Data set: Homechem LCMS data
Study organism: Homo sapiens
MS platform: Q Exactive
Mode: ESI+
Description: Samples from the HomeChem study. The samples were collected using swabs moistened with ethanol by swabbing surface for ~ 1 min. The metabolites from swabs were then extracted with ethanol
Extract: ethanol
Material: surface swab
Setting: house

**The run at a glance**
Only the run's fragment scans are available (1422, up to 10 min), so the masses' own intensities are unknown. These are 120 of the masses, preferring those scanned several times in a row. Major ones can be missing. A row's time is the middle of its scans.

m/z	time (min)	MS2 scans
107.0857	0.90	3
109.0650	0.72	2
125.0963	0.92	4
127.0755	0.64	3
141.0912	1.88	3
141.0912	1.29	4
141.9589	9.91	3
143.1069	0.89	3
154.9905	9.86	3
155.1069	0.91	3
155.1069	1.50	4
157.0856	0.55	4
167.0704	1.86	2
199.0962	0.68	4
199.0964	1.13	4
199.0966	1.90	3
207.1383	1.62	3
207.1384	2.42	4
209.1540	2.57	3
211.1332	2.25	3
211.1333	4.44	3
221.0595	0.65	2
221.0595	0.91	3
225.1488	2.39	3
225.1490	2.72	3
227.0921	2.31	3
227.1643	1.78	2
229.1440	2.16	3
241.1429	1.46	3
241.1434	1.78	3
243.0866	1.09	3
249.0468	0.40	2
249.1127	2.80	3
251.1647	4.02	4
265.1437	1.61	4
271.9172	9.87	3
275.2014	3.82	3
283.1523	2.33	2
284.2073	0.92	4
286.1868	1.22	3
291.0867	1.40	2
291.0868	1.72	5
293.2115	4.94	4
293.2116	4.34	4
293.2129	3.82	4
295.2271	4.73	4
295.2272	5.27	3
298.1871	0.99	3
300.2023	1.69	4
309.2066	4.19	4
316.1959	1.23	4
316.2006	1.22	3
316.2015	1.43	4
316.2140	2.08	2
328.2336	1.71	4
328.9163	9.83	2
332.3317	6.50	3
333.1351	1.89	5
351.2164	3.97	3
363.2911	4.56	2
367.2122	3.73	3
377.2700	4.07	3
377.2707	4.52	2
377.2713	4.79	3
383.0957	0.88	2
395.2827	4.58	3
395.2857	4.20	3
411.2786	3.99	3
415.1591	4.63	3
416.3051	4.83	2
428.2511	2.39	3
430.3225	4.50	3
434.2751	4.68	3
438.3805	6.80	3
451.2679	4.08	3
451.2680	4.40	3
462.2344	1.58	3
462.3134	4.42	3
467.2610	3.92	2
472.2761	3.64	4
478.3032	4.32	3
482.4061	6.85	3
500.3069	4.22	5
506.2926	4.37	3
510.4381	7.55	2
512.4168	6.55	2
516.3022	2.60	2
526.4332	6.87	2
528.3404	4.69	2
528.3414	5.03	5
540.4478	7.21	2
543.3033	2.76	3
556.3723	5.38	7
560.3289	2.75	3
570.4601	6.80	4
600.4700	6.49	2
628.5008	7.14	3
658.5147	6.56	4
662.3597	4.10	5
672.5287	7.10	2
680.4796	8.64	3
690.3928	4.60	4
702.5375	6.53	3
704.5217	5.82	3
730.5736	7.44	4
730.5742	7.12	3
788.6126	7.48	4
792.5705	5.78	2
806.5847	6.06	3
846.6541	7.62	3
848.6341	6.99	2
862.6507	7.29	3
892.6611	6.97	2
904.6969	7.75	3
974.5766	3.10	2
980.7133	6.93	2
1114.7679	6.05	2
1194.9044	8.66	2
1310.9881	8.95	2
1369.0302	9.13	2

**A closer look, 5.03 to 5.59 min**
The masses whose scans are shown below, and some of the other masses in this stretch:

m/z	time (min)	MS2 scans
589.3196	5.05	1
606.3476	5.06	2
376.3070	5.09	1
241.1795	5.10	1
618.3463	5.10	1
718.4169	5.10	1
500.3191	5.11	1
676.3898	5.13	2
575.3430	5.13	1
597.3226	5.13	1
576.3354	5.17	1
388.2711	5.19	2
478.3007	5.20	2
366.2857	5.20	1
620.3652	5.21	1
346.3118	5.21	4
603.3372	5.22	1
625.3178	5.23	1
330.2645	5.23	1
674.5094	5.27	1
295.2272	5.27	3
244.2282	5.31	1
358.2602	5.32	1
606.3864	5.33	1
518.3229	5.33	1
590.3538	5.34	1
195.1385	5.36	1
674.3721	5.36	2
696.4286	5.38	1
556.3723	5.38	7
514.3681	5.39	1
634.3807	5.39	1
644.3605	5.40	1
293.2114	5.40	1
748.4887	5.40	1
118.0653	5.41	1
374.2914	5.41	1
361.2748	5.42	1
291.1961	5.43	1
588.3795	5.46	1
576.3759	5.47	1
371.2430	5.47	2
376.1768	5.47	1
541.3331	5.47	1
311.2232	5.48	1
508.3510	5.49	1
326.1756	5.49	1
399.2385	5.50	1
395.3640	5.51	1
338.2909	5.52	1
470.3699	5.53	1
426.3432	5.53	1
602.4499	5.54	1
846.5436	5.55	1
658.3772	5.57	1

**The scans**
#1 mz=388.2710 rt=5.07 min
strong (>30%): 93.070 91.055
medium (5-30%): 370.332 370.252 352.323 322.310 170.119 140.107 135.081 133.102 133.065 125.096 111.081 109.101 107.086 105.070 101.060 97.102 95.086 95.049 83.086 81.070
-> Best ion formula, uncertain: C20H38NO6+. This scan alone may not settle the call.
Annotated peaks: 81.070 C6H9+; 83.086 C6H11+; 91.055 C7H7+; 93.070 C7H9+; 95.049 C6H7O+; 95.086 C7H11+; 97.102 C7H13+; 101.060 C5H9O2+; 105.070 C8H9+; 107.086 C8H11+; 109.101 C8H13+; 111.081 C7H11O+; 125.096 C8H13O+; 133.065 C9H9O+; 133.102 C10H13+; 135.081 C9H11O+; 140.107 C8H14NO+; 170.119 C9H16NO2+

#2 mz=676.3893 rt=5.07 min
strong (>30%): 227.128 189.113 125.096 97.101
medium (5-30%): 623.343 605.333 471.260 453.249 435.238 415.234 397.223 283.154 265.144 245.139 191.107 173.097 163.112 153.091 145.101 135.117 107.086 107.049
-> By mass alone: 163.112 C11H15O+, 145.101 C11H13+, 135.117 C10H15+, 125.096 C8H13O+, 107.086 C8H11+, 107.049 C7H7O+, 97.101 C7H13+. Candidate ion formulas, none certain: C33H58NO13+ 0.11. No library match.

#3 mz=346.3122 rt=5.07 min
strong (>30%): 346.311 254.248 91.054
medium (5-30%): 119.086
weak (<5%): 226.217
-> Ion C23H40NO+, likely [M]+ of C23H40NO; structure open. Likely class: Benzene and substituted derivatives.
Candidates for C23H40NO [M]+, with the chance of each: CC(=O)CCCCCCCCCCCC[N+](C)(C)Cc1ccccc1: 6%; CCCCCCCCCCCC(=O)CC[N+](C)(C)Cc1ccccc1 (in silico): 4%; CCCCCCCCC(=O)CCCCC[N+](C)(C)Cc1ccccc1 (in silico): 3%; other: 87%
Annotated peaks: 91.054 C7H7+; 119.086 C9H11+; 254.248 C16H32NO+ (loss of C7H8); 346.311 C23H40NO+ precursor

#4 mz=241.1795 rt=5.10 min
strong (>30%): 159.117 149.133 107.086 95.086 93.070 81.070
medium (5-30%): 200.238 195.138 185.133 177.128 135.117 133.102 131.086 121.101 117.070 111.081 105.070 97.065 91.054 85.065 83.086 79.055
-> A weak lead: FA 12:2;O ethyl ester, C14H24O3, [M+H]+.
Annotated peaks: 79.055 C6H7+ (loss of C8H18O3); 81.070 C6H9+ (loss of C8H16O3); 83.086 C6H11+ (loss of C8H14O3); 85.065 C5H9O+ (loss of C9H16O2); 91.054 C7H7+; 93.070 C7H9+ (loss of C7H16O3); 95.086 C7H11+ (loss of C7H14O3); 97.065 C6H9O+ (loss of C8H16O2); 105.070 C8H9+; 107.086 C8H11+ (loss of C6H14O3); 111.081 C7H11O+ (loss of C7H14O2); 117.070 C9H9+; 121.101 C9H13+ (loss of C5H12O3); 131.086 C10H11+; 135.117 C10H15+ (loss of C4H10O3); 149.133 C11H17+ (loss of C3H8O3); 159.117 C12H15+; 177.128 C12H17O+; 195.138 C12H19O2+ (loss of C2H6O)

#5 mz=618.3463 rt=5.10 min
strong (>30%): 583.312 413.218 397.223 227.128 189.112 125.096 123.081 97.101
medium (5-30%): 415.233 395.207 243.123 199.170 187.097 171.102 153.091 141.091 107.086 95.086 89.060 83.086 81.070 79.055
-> By mass alone: 171.102 C9H15O3+, 141.091 C8H13O2+, 125.096 C8H13O+, 123.081 C8H11O+, 107.086 C8H11+, 97.101 C7H13+, 95.086 C7H11+, 89.060 C4H9O2+, 83.086 C6H11+, 81.070 C6H9+, 79.055 C6H7+. No confident formula. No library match.

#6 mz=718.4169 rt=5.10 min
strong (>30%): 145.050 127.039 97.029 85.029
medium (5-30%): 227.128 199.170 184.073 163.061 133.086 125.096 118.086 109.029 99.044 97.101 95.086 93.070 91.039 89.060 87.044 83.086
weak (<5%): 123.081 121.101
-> By mass alone: 133.086 C6H13O3+, 127.039 C6H7O3+, 125.096 C8H13O+, 118.086 C5H12NO2+, 109.029 C6H5O2+, 99.044 C5H7O2+, 97.101 C7H13+, 97.029 C5H5O2+, 95.086 C7H11+, 93.070 C7H9+, 91.039 C3H7O3+, 89.060 C4H9O2+, 87.044 C4H7O2+, 85.029 C4H5O2+, 83.086 C6H11+. Candidate ion formulas, none certain: C39H60NO11+ 0.48. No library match.

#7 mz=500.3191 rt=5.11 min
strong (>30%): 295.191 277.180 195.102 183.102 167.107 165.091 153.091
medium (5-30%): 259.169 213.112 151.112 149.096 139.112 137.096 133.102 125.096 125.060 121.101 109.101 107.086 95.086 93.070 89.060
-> By mass alone: 151.112 C10H15O+, 149.096 C10H13O+, 139.112 C9H15O+, 137.096 C9H13O+, 133.102 C10H13+, 125.096 C8H13O+, 125.060 C7H9O2+, 121.101 C9H13+, 109.101 C8H13+, 107.086 C8H11+, 95.086 C7H11+, 93.070 C7H9+, 89.060 C4H9O2+. No confident formula. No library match.

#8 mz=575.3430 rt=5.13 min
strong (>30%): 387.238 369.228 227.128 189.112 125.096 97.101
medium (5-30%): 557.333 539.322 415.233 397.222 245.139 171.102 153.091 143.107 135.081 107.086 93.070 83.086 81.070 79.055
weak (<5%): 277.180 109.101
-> Best ion formula, uncertain: C29H51O11+.
Annotated peaks: 79.055 C6H7+; 81.070 C6H9+; 83.086 C6H11+; 93.070 C7H9+; 97.101 C7H13+; 107.086 C8H11+; 109.101 C8H13+; 125.096 C8H13O+; 135.081 C9H11O+; 143.107 C8H15O2+; 153.091 C9H13O2+; 171.102 C9H15O3+; 189.112 C9H17O4+; 227.128 C12H19O4+; 245.139 C12H21O5+; 277.180 C17H25O3+; 369.228 C20H33O6+; 387.238 C20H35O7+ (loss of C9H16O4); 397.222 C21H33O7+ (loss of C8H18O4); 415.233 C21H35O8+ (loss of C8H16O3); 539.322 C29H47O9+ (loss of 2 H2O); 557.333 C29H49O10+ (loss of H2O)

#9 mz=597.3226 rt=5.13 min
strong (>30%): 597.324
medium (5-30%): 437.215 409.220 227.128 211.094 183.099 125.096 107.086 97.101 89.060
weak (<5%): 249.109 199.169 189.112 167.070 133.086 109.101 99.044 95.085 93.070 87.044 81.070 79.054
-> Best ion formula, uncertain: C29H50NaO11+.
Annotated peaks: 79.054 C6H7+; 81.070 C6H9+; 87.044 C4H7O2+; 89.060 C4H9O2+; 93.070 C7H9+; 95.085 C7H11+; 97.101 C7H13+; 99.044 C5H7O2+; 107.086 C8H11+; 109.101 C8H13+; 125.096 C8H13O+; 133.086 C6H13O3+; 167.070 C9H11O3+; 183.099 C8H16NaO3+; 189.112 C9H17O4+; 199.169 C12H23O2+; 211.094 C9H16NaO4+; 227.128 C12H19O4+; 249.109 C12H18NaO4+; 409.220 C20H34NaO7+ (loss of C9H16O4); 437.215 C21H34NaO8+ (loss of C8H16O3); 597.324 C29H50NaO11+ precursor

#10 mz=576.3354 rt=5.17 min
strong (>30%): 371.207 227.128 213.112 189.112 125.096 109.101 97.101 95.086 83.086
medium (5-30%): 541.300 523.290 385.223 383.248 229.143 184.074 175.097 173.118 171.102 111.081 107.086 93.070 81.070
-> Neutral losses: H2O + NH3 to 541.300. By mass alone: 173.118 C9H17O3+, 171.102 C9H15O3+, 125.096 C8H13O+, 111.081 C7H11O+, 109.101 C8H13+, 107.086 C8H11+, 97.101 C7H13+, 95.086 C7H11+, 93.070 C7H9+, 83.086 C6H11+, 81.070 C6H9+. No confident formula. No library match.

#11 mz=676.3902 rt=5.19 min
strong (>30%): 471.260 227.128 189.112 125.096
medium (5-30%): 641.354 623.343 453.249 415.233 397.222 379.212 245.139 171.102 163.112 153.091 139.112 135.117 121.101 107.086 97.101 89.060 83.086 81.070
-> By mass alone: 171.102 C9H15O3+, 163.112 C11H15O+, 139.112 C9H15O+, 135.117 C10H15+, 125.096 C8H13O+, 121.101 C9H13+, 107.086 C8H11+, 97.101 C7H13+, 89.060 C4H9O2+, 83.086 C6H11+, 81.070 C6H9+. Candidate ion formulas, none certain: C33H58NO13+ 0.44. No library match.

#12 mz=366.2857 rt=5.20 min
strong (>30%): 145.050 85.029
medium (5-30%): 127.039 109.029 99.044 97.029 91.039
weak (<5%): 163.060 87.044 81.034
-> [M+NH4]+ of C18H36O6; probably Lauryl glucoside, CCCCCCCCCCCCOC1OC(CO)C(O)C(O)C1O or a near isomer. Likely class: Fatty Acyls.
Annotated peaks: 81.034 C5H5O+; 85.029 C4H5O2+; 91.039 C3H7O3+; 97.029 C5H5O2+; 99.044 C5H7O2+; 109.029 C6H5O2+; 127.039 C6H7O3+; 145.050 C6H9O4+

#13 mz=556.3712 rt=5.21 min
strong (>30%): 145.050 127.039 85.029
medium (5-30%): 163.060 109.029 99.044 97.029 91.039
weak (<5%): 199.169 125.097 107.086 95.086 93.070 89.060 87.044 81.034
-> By mass alone: 127.039 C6H7O3+, 109.029 C6H5O2+, 99.044 C5H7O2+, 97.029 C5H5O2+, 91.039 C3H7O3+, 85.029 C4H5O2+. No confident formula. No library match.

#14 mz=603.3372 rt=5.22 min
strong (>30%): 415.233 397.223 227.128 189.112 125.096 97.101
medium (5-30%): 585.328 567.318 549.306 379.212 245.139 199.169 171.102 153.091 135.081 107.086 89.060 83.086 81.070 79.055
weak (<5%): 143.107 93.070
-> Best ion formula, uncertain: C30H51O12+.
Annotated peaks: 79.055 C6H7+; 81.070 C6H9+; 83.086 C6H11+; 89.060 C4H9O2+; 93.070 C7H9+; 97.101 C7H13+; 107.086 C8H11+; 125.096 C8H13O+; 135.081 C9H11O+; 143.107 C8H15O2+; 153.091 C9H13O2+; 171.102 C9H15O3+; 189.112 C9H17O4+; 199.169 C12H23O2+; 227.128 C12H19O4+; 245.139 C12H21O5+; 379.212 C21H31O6+; 397.223 C21H33O7+; 415.233 C21H35O8+ (loss of C9H16O4); 549.306 C30H45O9+ (loss of 3 H2O); 567.318 C30H47O10+ (loss of 2 H2O); 585.328 C30H49O11+ (loss of H2O)

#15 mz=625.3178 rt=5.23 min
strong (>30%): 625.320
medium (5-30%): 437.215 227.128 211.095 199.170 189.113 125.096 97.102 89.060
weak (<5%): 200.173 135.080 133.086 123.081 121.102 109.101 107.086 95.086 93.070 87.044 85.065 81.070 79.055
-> Best ion formula, uncertain: C30H50NaO12+.
Annotated peaks: 79.055 C6H7+; 81.070 C6H9+; 85.065 C5H9O+; 87.044 C4H7O2+; 89.060 C4H9O2+; 93.070 C7H9+; 95.086 C7H11+; 97.102 C7H13+; 107.086 C8H11+; 109.101 C8H13+; 121.102 C9H13+; 123.081 C8H11O+; 125.096 C8H13O+; 133.086 C6H13O3+; 135.080 C9H11O+; 189.113 C9H17O4+; 199.170 C12H23O2+; 211.095 C9H16NaO4+; 227.128 C12H19O4+; 437.215 C21H34NaO8+ (loss of C9H16O4); 625.320 C30H50NaO12+ precursor

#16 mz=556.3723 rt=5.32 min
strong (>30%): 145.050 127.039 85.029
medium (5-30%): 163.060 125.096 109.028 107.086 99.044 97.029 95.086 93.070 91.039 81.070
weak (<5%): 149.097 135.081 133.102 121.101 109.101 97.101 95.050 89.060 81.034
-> By mass alone: 127.039 C6H7O3+, 125.096 C8H13O+, 109.028 C6H5O2+, 107.086 C8H11+, 99.044 C5H7O2+, 97.029 C5H5O2+, 95.086 C7H11+, 93.070 C7H9+, 91.039 C3H7O3+, 85.029 C4H5O2+, 81.070 C6H9+. No confident formula. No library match.

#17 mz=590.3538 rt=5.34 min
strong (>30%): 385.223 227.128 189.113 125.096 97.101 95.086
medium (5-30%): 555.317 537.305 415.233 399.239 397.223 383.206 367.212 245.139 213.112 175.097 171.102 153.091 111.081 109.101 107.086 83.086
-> Best ion formula, uncertain: C29H52NO11+. Another ion of the same compound would help confirm this.
Annotated peaks: 83.086 C6H11+; 95.086 C7H11+; 97.101 C7H13+; 107.086 C8H11+; 109.101 C8H13+; 111.081 C7H11O+; 125.096 C8H13O+; 153.091 C9H13O2+; 171.102 C9H15O3+; 175.097 C8H15O4+; 189.113 C9H17O4+; 213.112 C11H17O4+; 227.128 C12H19O4+; 245.139 C12H21O5+; 367.212 C20H31O6+; 383.206 C20H31O7+; 385.223 C20H33O7+; 397.223 C21H33O7+ (loss of C8H19NO4); 399.239 C21H35O7+ (loss of C8H17NO4); 415.233 C21H35O8+ (loss of C8H17NO3); 537.305 C29H45O9+ (loss of 2 H2O + NH3); 555.317 C29H47O10+ (loss of H2O + NH3)

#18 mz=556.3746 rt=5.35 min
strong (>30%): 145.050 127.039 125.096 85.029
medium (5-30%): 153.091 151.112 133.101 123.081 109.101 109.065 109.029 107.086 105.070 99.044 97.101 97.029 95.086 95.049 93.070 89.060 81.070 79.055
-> By mass alone: 133.101 C10H13+, 127.039 C6H7O3+, 125.096 C8H13O+, 109.101 C8H13+, 109.065 C7H9O+, 109.029 C6H5O2+, 107.086 C8H11+, 105.070 C8H9+, 99.044 C5H7O2+, 97.101 C7H13+, 97.029 C5H5O2+, 95.086 C7H11+, 95.049 C6H7O+, 93.070 C7H9+, 89.060 C4H9O2+, 85.029 C4H5O2+, 81.070 C6H9+, 79.055 C6H7+. Candidate ion formulas, none certain: C30H55NO6P+ 0.17. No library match.

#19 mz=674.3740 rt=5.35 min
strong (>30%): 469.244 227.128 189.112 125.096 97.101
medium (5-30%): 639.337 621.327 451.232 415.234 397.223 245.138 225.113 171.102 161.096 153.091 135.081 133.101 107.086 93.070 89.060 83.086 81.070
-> Neutral losses: H2O + NH3 to 639.337. By mass alone: 171.102 C9H15O3+, 133.101 C10H13+, 125.096 C8H13O+, 107.086 C8H11+, 97.101 C7H13+, 93.070 C7H9+, 89.060 C4H9O2+, 83.086 C6H11+, 81.070 C6H9+. Candidate ion formulas, none certain: C33H56NO13+ 0.18. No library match.

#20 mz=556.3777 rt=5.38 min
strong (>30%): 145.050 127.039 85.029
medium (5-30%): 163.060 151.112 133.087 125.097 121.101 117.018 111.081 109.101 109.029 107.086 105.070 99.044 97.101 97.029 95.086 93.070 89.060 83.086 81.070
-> Candidate ion formulas, none certain: C30H55NO6P+ 0.55. The first would be C30H54NO6P as [M+H]+. Assuming C30H55NO6P+: assigned ions: 151.112 C10H15O+, 127.039 C6H7O3+, 125.097 C8H13O+, 121.101 C9H13+, 111.081 C7H11O+, 109.101 C8H13+, 109.029 C6H5O2+, 107.086 C8H11+, 105.070 C8H9+, 99.044 C5H7O2+, 97.101 C7H13+, 97.029 C5H5O2+, 95.086 C7H11+, 93.070 C7H9+, 85.029 C4H5O2+, 83.086 C6H11+, 81.070 C6H9+. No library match.

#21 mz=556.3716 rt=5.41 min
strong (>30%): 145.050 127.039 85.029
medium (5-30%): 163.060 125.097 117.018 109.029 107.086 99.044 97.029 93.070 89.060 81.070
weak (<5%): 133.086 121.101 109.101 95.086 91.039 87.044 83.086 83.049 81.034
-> By mass alone: 127.039 C6H7O3+, 125.097 C8H13O+, 109.029 C6H5O2+, 107.086 C8H11+, 99.044 C5H7O2+, 97.029 C5H5O2+, 93.070 C7H9+, 89.060 C4H9O2+, 85.029 C4H5O2+, 81.070 C6H9+. No confident formula. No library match.

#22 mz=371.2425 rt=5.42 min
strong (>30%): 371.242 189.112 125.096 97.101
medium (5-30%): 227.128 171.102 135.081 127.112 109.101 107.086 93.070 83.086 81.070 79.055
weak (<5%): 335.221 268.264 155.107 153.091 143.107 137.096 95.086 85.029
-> Ion C20H35O6+, likely [M+H]+ of C20H34O6; structure open.
Annotated peaks: 79.055 C6H7+; 81.070 C6H9+; 83.086 C6H11+; 85.029 C4H5O2+; 93.070 C7H9+; 95.086 C7H11+; 97.101 C7H13+; 107.086 C8H11+; 109.101 C8H13+; 125.096 C8H13O+; 127.112 C8H15O+; 135.081 C9H11O+; 143.107 C8H15O2+; 153.091 C9H13O2+; 171.102 C9H15O3+; 189.112 C9H17O4+ (loss of C11H18O2); 227.128 C12H19O4+ (loss of C8H16O2); 371.242 C20H35O6+ precursor

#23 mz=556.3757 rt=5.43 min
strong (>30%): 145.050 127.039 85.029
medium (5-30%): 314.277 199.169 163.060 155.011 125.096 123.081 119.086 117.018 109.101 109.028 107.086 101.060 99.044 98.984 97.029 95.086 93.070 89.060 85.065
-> By mass alone: 127.039 C6H7O3+, 125.096 C8H13O+, 123.081 C8H11O+, 119.086 C9H11+, 109.101 C8H13+, 107.086 C8H11+, 101.060 C5H9O2+, 97.029 C5H5O2+, 95.086 C7H11+, 93.070 C7H9+, 89.060 C4H9O2+, 85.065 C5H9O+, 85.029 C4H5O2+. Candidate ion formulas, none certain: C30H55NO6P+ 0.30. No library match.

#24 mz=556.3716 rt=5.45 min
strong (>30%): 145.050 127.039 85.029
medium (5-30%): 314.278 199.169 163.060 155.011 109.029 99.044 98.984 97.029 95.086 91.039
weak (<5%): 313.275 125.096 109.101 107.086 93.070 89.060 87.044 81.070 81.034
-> Best ion formula, uncertain: C27H50N5O7+. This spectrum alone may not be enough to confirm it.
Annotated peaks: 81.034 C5H5O+; 85.029 C4H5O2+; 91.039 C3H7O3+; 95.086 C7H11+; 97.029 C5H5O2+; 99.044 C5H7O2+; 109.029 C6H5O2+; 127.039 C6H7O3+; 145.050 C6H9O4+; 163.060 C6H11O5+; 199.169 C12H23O2+

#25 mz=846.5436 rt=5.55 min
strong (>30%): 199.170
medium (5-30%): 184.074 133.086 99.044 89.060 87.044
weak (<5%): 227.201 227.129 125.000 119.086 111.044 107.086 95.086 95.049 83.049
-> By mass alone: 99.044 C5H7O2+, 89.060 C4H9O2+, 87.044 C4H7O2+. No confident formula. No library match.

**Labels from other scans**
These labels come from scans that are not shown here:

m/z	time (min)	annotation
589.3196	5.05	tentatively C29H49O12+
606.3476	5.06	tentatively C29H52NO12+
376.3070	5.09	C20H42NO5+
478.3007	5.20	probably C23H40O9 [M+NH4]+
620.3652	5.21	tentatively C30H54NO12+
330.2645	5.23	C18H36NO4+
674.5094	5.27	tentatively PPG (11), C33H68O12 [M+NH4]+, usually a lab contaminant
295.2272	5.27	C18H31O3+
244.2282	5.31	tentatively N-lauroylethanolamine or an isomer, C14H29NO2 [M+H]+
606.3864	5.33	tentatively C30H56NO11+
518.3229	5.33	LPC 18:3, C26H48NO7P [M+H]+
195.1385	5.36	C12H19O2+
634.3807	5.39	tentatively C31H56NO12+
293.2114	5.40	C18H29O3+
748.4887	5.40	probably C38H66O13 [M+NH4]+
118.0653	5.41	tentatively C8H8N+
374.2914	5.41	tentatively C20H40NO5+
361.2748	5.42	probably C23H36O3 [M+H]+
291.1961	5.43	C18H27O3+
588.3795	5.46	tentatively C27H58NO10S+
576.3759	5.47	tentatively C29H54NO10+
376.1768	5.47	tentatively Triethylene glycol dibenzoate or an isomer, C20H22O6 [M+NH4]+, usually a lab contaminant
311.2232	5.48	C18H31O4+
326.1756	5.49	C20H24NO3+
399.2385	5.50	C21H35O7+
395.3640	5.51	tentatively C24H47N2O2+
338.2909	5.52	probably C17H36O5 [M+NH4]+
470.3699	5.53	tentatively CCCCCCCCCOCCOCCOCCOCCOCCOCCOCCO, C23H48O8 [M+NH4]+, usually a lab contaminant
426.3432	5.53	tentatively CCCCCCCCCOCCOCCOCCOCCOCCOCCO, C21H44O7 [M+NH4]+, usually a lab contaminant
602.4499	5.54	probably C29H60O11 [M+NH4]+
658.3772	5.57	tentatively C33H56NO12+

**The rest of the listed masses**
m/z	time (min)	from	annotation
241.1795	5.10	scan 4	tentatively FA 12:2;O ethyl ester, C14H24O3 [M+H]+
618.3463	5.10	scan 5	no label
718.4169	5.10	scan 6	no label
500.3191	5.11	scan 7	no label
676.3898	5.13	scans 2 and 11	no label
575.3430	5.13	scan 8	tentatively C29H51O11+
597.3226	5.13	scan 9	tentatively C29H50NaO11+
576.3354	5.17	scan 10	no label
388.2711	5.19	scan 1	tentatively C20H38NO6+
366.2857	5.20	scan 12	likely Lauryl glucoside or an isomer, C18H36O6 [M+NH4]+, usually a lab contaminant
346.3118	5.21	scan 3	probably C23H40NO [M]+
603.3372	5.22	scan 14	tentatively C30H51O12+
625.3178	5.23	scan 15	tentatively C30H50NaO12+
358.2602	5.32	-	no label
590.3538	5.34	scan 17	tentatively C29H52NO11+
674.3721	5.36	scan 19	no label
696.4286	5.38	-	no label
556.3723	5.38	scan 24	tentatively C27H50N5O7+
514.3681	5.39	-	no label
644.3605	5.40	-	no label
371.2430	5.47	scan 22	probably C20H34O6 [M+H]+
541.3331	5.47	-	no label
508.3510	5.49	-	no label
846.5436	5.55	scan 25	no label